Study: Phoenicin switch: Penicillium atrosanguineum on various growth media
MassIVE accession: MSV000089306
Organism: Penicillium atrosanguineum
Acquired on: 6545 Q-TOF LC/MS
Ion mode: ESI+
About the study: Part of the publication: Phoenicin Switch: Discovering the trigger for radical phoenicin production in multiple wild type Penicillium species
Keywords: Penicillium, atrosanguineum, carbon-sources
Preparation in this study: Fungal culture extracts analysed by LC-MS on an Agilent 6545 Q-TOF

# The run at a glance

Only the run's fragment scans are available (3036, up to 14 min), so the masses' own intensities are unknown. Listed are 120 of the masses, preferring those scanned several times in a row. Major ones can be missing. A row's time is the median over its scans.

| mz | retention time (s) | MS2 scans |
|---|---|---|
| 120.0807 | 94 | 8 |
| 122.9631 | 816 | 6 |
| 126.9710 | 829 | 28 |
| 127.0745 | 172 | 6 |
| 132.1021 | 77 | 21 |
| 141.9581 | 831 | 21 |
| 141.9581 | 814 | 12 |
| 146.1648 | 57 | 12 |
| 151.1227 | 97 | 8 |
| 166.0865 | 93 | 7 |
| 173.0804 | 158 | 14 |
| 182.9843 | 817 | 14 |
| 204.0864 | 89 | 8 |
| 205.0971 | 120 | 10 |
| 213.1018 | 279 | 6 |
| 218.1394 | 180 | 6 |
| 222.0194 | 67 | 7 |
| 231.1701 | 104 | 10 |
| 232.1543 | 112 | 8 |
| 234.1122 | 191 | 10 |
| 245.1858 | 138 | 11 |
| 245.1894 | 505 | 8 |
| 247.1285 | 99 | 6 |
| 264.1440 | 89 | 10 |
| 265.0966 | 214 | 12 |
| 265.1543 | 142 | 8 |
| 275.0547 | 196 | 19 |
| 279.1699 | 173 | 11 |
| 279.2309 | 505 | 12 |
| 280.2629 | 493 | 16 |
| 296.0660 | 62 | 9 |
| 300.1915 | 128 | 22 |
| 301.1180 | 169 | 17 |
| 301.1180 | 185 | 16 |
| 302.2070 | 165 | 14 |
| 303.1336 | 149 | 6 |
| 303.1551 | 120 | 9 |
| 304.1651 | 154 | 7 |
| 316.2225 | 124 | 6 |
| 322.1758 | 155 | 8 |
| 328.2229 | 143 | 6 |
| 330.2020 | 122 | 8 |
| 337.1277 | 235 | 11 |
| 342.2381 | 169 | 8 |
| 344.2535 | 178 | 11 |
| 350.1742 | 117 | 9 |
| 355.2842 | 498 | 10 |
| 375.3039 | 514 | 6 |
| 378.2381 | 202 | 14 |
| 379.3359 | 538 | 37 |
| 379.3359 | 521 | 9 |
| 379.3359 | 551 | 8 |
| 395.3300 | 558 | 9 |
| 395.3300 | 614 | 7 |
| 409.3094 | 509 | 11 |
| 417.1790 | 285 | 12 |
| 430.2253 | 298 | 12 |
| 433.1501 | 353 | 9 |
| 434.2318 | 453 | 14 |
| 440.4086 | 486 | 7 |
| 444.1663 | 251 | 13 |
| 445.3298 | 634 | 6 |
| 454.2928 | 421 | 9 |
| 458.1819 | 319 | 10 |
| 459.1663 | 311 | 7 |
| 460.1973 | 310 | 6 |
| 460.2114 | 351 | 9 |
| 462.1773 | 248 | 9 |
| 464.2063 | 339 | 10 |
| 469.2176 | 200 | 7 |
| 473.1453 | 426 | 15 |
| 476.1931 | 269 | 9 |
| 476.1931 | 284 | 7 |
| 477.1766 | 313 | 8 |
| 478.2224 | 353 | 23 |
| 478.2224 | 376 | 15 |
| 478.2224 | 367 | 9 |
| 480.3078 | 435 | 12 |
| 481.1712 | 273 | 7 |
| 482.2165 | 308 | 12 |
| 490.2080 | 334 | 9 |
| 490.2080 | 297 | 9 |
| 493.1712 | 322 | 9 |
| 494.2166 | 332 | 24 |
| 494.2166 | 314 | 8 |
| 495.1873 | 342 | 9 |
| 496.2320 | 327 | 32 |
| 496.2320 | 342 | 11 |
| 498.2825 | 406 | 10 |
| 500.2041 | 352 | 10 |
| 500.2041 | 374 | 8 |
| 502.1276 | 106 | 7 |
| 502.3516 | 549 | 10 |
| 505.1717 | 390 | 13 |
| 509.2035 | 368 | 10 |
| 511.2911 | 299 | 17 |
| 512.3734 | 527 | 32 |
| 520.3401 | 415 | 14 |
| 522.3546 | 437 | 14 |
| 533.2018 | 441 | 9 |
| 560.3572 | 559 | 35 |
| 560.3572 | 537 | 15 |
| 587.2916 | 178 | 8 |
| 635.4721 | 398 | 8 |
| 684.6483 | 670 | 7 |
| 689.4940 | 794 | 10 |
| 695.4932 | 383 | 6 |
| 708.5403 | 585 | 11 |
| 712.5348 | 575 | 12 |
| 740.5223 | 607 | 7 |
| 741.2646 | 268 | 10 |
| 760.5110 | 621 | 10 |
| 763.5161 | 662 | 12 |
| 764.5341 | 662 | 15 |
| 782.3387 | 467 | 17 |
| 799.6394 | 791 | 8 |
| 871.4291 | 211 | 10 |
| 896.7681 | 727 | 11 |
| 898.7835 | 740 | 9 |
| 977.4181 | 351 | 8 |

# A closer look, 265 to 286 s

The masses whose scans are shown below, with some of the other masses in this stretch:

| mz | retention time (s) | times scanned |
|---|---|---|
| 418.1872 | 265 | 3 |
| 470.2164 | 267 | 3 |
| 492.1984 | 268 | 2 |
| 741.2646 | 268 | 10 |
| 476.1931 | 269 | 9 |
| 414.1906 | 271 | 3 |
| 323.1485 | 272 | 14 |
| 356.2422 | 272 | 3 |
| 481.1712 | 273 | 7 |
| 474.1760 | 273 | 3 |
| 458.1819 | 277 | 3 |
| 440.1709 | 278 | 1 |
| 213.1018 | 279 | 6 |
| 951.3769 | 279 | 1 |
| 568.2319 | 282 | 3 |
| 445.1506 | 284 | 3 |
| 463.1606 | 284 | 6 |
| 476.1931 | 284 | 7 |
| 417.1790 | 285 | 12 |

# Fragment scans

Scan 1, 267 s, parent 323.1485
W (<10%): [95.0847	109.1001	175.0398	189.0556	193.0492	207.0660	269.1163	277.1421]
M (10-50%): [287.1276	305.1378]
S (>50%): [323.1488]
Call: Likely formula C17H22O6 ([M+H]+, ion C17H23O6+).
Peaks: 95.0847 C7H11+ | 175.0398 C10H7O3+ | 193.0492 C10H9O4+ | 207.0660 C11H11O4+ | 269.1163 C17H17O3+ | 277.1421 C16H21O4+ | 287.1276 C17H19O4+ | 305.1378 C17H21O5+ | 323.1488 C17H23O6+ (precursor)

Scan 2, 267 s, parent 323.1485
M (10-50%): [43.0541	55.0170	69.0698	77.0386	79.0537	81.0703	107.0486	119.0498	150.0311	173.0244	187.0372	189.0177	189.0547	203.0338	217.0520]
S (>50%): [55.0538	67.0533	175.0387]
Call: Likely metal adduct ion.

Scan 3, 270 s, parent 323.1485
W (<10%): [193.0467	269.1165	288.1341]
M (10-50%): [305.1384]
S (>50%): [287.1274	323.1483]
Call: Likely formula C17H22O6 ([M+H]+, ion C17H23O6+).
Peaks: 269.1165 C17H17O3+ | 287.1274 C17H19O4+ | 305.1384 C17H21O5+ | 323.1483 C17H23O6+ (precursor)

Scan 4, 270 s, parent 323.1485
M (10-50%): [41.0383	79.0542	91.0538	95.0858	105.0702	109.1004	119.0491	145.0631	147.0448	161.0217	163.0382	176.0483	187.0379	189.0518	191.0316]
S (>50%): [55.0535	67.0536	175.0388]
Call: Likely metal adduct ion.

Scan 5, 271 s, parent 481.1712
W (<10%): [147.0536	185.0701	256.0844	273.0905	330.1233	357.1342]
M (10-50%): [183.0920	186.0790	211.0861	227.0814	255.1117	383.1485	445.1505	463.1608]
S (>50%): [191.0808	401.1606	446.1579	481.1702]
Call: Likely formula C24H24N4O7 ([M+H]+, ion C24H25N4O7+).
Structure candidates for C24H24N4O7 [M+H]+, most likely first: CC(O)c1nc2ccccc2c(=O)n1C(CC1(O)c2ccccc2N2C(=O)C(C)N(O)C21)C(=O)O (in silico) (0.10) | something else (0.90)
Peaks: 183.0920 C12H11N2+ | 185.0701 C11H9N2O+ | 186.0790 C11H10N2O+• | 191.0808 C10H11N2O2+ | 211.0861 C13H11N2O+ | 227.0814 C13H11N2O2+ | 255.1117 C15H15N2O2+ | 256.0844 C14H12N2O3+• | 273.0905 C19H13O2+ | 330.1233 C20H16N3O2+ | 445.1505 C24H21N4O5+ | 446.1579 C24H22N4O5+• | 463.1608 C24H23N4O6+ | 481.1702 C24H25N4O7+ (precursor)

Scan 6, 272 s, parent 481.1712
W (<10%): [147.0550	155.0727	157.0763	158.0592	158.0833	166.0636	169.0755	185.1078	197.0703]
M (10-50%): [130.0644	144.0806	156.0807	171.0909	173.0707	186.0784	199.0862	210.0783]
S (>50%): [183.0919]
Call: Likely calcium adduct ion: CaC14H36N3O10Cl+.

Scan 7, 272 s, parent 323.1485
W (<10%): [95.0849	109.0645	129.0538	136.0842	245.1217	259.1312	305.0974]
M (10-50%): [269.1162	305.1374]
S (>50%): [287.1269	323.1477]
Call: Likely formula C17H22O6 ([M+H]+, ion C17H23O6+).
Peaks: 95.0849 C7H11+ | 269.1162 C17H17O3+ | 287.1269 C17H19O4+ | 305.1374 C17H21O5+ | 323.1477 C17H23O6+ (precursor)

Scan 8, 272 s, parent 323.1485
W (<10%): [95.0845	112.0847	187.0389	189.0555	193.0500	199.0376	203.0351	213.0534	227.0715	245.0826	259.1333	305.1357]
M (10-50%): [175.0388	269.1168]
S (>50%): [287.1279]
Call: Likely formula C17H22O6 ([M+H]+, ion C17H23O6+). A better scan would help confirm this.
Peaks: 95.0845 C7H11+ | 175.0388 C10H7O3+ | 193.0500 C10H9O4+ | 259.1333 C16H19O3+ | 269.1168 C17H17O3+ | 287.1279 C17H19O4+

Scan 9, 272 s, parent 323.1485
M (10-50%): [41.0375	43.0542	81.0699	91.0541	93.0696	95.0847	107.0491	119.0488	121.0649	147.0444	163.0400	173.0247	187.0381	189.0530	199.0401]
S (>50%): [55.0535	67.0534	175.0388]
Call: Likely metal adduct ion.

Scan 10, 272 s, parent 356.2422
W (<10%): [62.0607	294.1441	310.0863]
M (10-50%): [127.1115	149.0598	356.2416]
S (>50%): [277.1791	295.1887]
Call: Best ion formula, uncertain: C19H34NO5+. A better scan would help confirm this.
Peaks: 127.1115 C8H15O+ | 149.0598 C9H9O2+ | 277.1791 C17H25O3+ | 356.2416 C19H34NO5+ (precursor)

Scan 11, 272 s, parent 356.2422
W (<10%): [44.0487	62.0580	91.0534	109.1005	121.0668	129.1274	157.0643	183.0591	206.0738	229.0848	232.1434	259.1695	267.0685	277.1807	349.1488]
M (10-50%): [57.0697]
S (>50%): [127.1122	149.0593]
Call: Best ion formula, uncertain: C19H34NO5+.
Peaks: 57.0697 C4H9+ | 91.0534 C7H7+ | 109.1005 C8H13+ | 127.1122 C8H15O+ | 149.0593 C9H9O2+ | 277.1807 C17H25O3+

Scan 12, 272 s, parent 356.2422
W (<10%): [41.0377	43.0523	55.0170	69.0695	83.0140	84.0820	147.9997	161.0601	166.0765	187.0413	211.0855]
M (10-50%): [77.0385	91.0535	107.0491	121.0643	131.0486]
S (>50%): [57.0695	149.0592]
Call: Best ion formula, uncertain: C19H34NO5+. A better scan would help confirm this.
Peaks: 41.0377 C3H5+ | 55.0170 C3H3O+ | 57.0695 C4H9+ | 69.0695 C5H9+ | 77.0385 C6H5+ | 91.0535 C7H7+ | 107.0491 C7H7O+ | 121.0643 C8H9O+ | 131.0486 C9H7O+ | 149.0592 C9H9O2+ | 161.0601 C10H9O2+

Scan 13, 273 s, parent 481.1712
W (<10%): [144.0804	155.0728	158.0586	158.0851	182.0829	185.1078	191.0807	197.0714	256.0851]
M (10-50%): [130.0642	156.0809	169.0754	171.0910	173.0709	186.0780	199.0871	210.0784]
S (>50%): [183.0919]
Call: Likely calcium adduct ion: CaC14H36N3O10Cl+.

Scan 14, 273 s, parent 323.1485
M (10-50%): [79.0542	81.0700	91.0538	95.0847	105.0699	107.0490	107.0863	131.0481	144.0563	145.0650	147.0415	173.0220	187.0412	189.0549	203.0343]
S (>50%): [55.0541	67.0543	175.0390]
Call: Likely metal adduct ion.

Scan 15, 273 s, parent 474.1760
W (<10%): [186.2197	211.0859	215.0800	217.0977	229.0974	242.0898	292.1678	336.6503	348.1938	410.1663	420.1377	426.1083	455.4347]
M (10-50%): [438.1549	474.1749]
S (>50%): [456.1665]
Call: Best ion formula, uncertain: C25H24N5O5+. A better scan would help confirm this.
Structure candidates for C25H23N5O5 [M+H]+, most likely first: Fumiquinazoline L, CC1(O)NC(=O)C(CC2(O)c3ccccc3N3C(=O)C4(CC4)NC32)n2c1nc1ccccc1c2=O (0.28) | something else (0.72)
Peaks: 211.0859 C13H11N2O+ | 217.0977 C12H13N2O2+ | 229.0974 C13H13N2O2+ | 438.1549 C25H20N5O3+ | 456.1665 C25H22N5O4+ | 474.1749 C25H24N5O5+ (precursor)

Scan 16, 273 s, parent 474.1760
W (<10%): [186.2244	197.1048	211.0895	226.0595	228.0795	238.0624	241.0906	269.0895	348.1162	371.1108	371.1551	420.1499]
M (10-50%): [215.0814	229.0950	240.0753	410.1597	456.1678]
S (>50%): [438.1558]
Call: Best ion formula, uncertain: C25H24N5O5+. A better scan would help confirm this.
Structure candidates for C25H23N5O5 [M+H]+, most likely first: Fumiquinazoline L, CC1(O)NC(=O)C(CC2(O)c3ccccc3N3C(=O)C4(CC4)NC32)n2c1nc1ccccc1c2=O (0.28) | something else (0.72)
Peaks: 215.0814 C12H11N2O2+ | 228.0795 C17H10N+ | 410.1597 C24H20N5O2+ | 438.1558 C25H20N5O3+ | 456.1678 C25H22N5O4+

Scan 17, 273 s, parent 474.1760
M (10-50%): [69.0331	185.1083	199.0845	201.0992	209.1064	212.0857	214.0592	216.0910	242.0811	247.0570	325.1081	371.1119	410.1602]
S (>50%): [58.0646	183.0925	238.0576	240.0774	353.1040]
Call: Best ion formula, uncertain: C25H24N5O5+.
Structure candidates for C25H23N5O5 [M+H]+, most likely first: Fumiquinazoline L, CC1(O)NC(=O)C(CC2(O)c3ccccc3N3C(=O)C4(CC4)NC32)n2c1nc1ccccc1c2=O (0.19) | something else (0.81)
Peaks: 58.0646 C3H8N+ | 69.0331 C4H5O+ | 183.0925 C12H11N2+ | 209.1064 C14H13N2+ | 214.0592 C8H10N2O5+• | 238.0576 C8H8N5O4+ | 240.0774 C13H10N3O2+ | 242.0811 C14H12NO3+ | 353.1040 C21H13N4O2+ | 371.1119 C21H15N4O3+ | 410.1602 C24H20N5O2+

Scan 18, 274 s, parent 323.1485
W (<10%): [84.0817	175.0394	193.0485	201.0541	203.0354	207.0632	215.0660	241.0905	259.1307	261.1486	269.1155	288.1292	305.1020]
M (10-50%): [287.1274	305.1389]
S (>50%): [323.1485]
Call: Likely formula C17H22O6 ([M+H]+, ion C17H23O6+). A better scan would help confirm this.
Peaks: 175.0394 C10H7O3+ | 193.0485 C10H9O4+ | 287.1274 C17H19O4+ | 305.1389 C17H21O5+ | 323.1485 C17H23O6+ (precursor)

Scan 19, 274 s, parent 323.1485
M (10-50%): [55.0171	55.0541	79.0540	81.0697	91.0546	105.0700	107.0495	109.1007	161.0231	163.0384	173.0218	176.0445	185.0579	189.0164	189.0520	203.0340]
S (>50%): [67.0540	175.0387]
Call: Likely metal adduct ion.

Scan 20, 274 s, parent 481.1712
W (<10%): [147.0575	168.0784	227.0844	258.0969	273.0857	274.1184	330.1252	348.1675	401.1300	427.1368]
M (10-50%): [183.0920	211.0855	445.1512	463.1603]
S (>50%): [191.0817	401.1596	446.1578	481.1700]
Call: Likely formula C24H24N4O7 ([M+H]+, ion C24H25N4O7+).
Structure candidates for C24H24N4O7 [M+H]+, most likely first: CC(O)c1nc2ccccc2c(=O)n1C(CC1(O)c2ccccc2N2C(=O)C(C)N(O)C21)C(=O)O (in silico) (0.10) | something else (0.90)
Peaks: 183.0920 C12H11N2+ | 191.0817 C10H11N2O2+ | 211.0855 C13H11N2O+ | 227.0844 C18H11+ | 258.0969 C11H16NO6+ | 273.0857 C14H13N2O4+ | 274.1184 C14H16N3O3+ | 445.1512 C24H21N4O5+ | 446.1578 C24H22N4O5+• | 463.1603 C24H23N4O6+ | 481.1700 C24H25N4O7+ (precursor)

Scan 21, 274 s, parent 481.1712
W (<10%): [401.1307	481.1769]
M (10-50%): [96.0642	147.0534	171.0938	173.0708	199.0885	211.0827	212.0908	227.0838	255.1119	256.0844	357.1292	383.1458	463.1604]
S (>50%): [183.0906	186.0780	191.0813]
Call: Likely formula C24H24N4O7 ([M+H]+, ion C24H25N4O7+). Likely class: Carboxylic acids and derivatives.
Peaks: 173.0708 C10H9N2O+ | 183.0906 C12H11N2+ | 186.0780 C11H10N2O+• | 191.0813 C10H11N2O2+ | 211.0827 C8H11N4O3+ | 212.0908 C10H14NO4+ | 255.1119 C15H15N2O2+ | 256.0844 C14H12N2O3+• | 383.1458 C20H21N3O5+• | 463.1604 C24H23N4O6+ | 481.1769 C24H25N4O7+ (precursor)

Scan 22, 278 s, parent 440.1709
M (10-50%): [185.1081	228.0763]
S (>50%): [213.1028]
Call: The ion is C25H22N5O3+.
Peaks: 185.1081 C12H13N2+ | 213.1028 C13H13N2O+ | 228.0763 C12H10N3O2+

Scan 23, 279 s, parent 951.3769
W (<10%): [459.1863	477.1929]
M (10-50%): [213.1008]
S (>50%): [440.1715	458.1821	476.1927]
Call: The ion is C50H51N10O10+. Another ion of the same compound would help confirm this.
Peaks: 213.1008 C11H11N5+•

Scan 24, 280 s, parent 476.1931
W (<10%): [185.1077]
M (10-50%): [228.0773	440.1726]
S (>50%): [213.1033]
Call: Likely formula C25H25N5O5 ([M+H]+, ion C25H26N5O5+).

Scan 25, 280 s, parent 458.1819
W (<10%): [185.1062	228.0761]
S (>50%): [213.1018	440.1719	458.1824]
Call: The ion is C25H24N5O4+.
Peaks: 213.1018 C13H13N2O+ | 228.0761 C12H10N3O2+ | 440.1719 C25H22N5O3+ | 458.1824 C25H24N5O4+ (precursor)

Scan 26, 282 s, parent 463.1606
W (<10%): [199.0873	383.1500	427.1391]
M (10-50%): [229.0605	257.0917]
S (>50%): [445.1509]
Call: Likely formula C24H22N4O6 ([M+H]+, ion C24H23N4O6+).
Peaks: 199.0873 C12H11N2O+ | 229.0605 C12H9N2O3+ | 257.0917 C14H13N2O3+ | 427.1391 C24H19N4O4+ | 445.1509 C24H21N4O5+

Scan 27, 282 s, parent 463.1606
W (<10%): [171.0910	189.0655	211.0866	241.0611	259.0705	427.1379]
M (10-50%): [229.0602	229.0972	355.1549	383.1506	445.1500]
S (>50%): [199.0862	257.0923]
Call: Likely formula C24H22N4O6 ([M+H]+, ion C24H23N4O6+).
Structure candidates for C24H22N4O6 [M+H]+, most likely first: CC(=O)c1nc2ccccc2c(=O)n1C(CC1(O)c2ccccc2N2C(=O)C(C)NC21)C(=O)O (in silico) (0.11) | CC1NC2N(C1=O)c1ccccc1C21CC(n2c(C(O)CO)nc3ccccc3c2=O)C(=O)O1 (in silico) (0.06) | something else (0.83)
Peaks: 171.0910 C11H11N2+ | 199.0862 C12H11N2O+ | 211.0866 C13H11N2O+ | 229.0602 C12H9N2O3+ | 229.0972 C13H13N2O2+ | 241.0611 C13H9N2O3+ | 257.0923 C14H13N2O3+ | 383.1506 C23H19N4O2+ | 427.1379 C24H19N4O4+ | 445.1500 C24H21N4O5+

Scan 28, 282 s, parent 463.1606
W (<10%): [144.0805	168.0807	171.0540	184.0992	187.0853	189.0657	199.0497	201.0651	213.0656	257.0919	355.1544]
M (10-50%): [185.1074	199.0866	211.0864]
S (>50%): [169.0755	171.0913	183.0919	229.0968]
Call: Likely formula C24H22N4O6 ([M+H]+, ion C24H23N4O6+).
Peaks: 144.0805 C10H10N+ | 168.0807 C12H10N+ | 169.0755 C11H9N2+ | 171.0913 C11H11N2+ | 183.0919 C12H11N2+ | 185.1074 C12H13N2+ | 189.0657 C10H9N2O2+ | 199.0497 C11H7N2O2+ | 199.0866 C12H11N2O+ | 201.0651 C11H9N2O2+ | 211.0864 C13H11N2O+ | 213.0656 C12H9N2O2+ | 229.0968 C13H13N2O2+ | 257.0919 C14H13N2O3+

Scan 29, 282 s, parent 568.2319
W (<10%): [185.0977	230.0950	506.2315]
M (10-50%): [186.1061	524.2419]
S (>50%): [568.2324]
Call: Losses from the precursor: CO2 to 524.2419. Ranked ion formulas (unconfirmed): C26H38N3O9S+, score 0.12. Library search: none.

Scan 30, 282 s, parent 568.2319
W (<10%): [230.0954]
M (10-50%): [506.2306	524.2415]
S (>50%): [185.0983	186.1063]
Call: Losses from the precursor: CO2 to 524.2415. Ranked ion formulas (unconfirmed): C26H38N3O9S+, score 0.12. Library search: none.

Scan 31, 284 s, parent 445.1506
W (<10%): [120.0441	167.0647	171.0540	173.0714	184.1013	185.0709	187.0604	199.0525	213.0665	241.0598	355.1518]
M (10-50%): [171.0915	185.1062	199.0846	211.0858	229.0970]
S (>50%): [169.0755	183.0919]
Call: Likely formula C24H20N4O5 ([M+H]+, ion C24H21N4O5+).
Structure candidates for C24H20N4O5 [M+H]+, most likely first: CC(=O)N1C(C)C(=O)N2c3ccccc3C3(CC(n4cnc5ccccc5c4=O)C(=O)O3)C21 (0.10) | CC(=O)c1nc2ccccc2c(=O)n1C1CC2(OC1=O)c1ccccc1N1C(=O)C(C)NC12 (in silico) (0.07) | something else (0.83)
Peaks: 120.0441 C7H6NO+ | 169.0755 C11H9N2+ | 171.0915 C11H11N2+ | 173.0714 C10H9N2O+ | 183.0919 C12H11N2+ | 185.0709 C11H9N2O+ | 185.1062 C12H13N2+ | 199.0846 C9H13NO4+• | 211.0858 C13H11N2O+ | 213.0665 C12H9N2O2+ | 229.0970 C13H13N2O2+ | 241.0598 C13H9N2O3+

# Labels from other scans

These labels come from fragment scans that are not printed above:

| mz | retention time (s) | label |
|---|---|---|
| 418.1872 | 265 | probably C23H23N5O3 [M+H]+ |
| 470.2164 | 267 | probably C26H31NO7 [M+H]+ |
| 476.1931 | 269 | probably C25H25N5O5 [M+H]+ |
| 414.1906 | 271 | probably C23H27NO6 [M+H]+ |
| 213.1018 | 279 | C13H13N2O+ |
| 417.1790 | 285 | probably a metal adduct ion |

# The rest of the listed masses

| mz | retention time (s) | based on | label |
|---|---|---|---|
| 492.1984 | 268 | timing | probably [M+Na]+ of the molecule that gives 470.2164 (C26H31NO7) |
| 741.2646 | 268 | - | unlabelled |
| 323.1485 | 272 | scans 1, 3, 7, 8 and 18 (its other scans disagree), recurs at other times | probably C17H22O6 [M+H]+ (perhaps background, or a peak's tail) |
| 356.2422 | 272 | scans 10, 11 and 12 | tentatively C19H34NO5+ |
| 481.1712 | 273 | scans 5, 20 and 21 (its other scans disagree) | probably C24H24N4O7 [M+H]+ |
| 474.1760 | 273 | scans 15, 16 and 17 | tentatively C25H24N5O5+ |
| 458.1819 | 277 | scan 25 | C25H24N5O4+ |
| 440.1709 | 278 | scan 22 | C25H22N5O3+ |
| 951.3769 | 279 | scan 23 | probably C50H51N10O10+ |
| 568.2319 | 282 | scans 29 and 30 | unlabelled |
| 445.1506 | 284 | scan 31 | probably C24H20N4O5 [M+H]+ |
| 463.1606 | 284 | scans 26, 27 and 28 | probably C24H22N4O6 [M+H]+ |
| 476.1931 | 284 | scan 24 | probably C25H25N5O5 [M+H]+ |

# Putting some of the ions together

- At 267 s, 2 masses probably come from one molecule, C26H31NO7: 470.2164 [M+H]+ and 492.1984 [M+Na]+.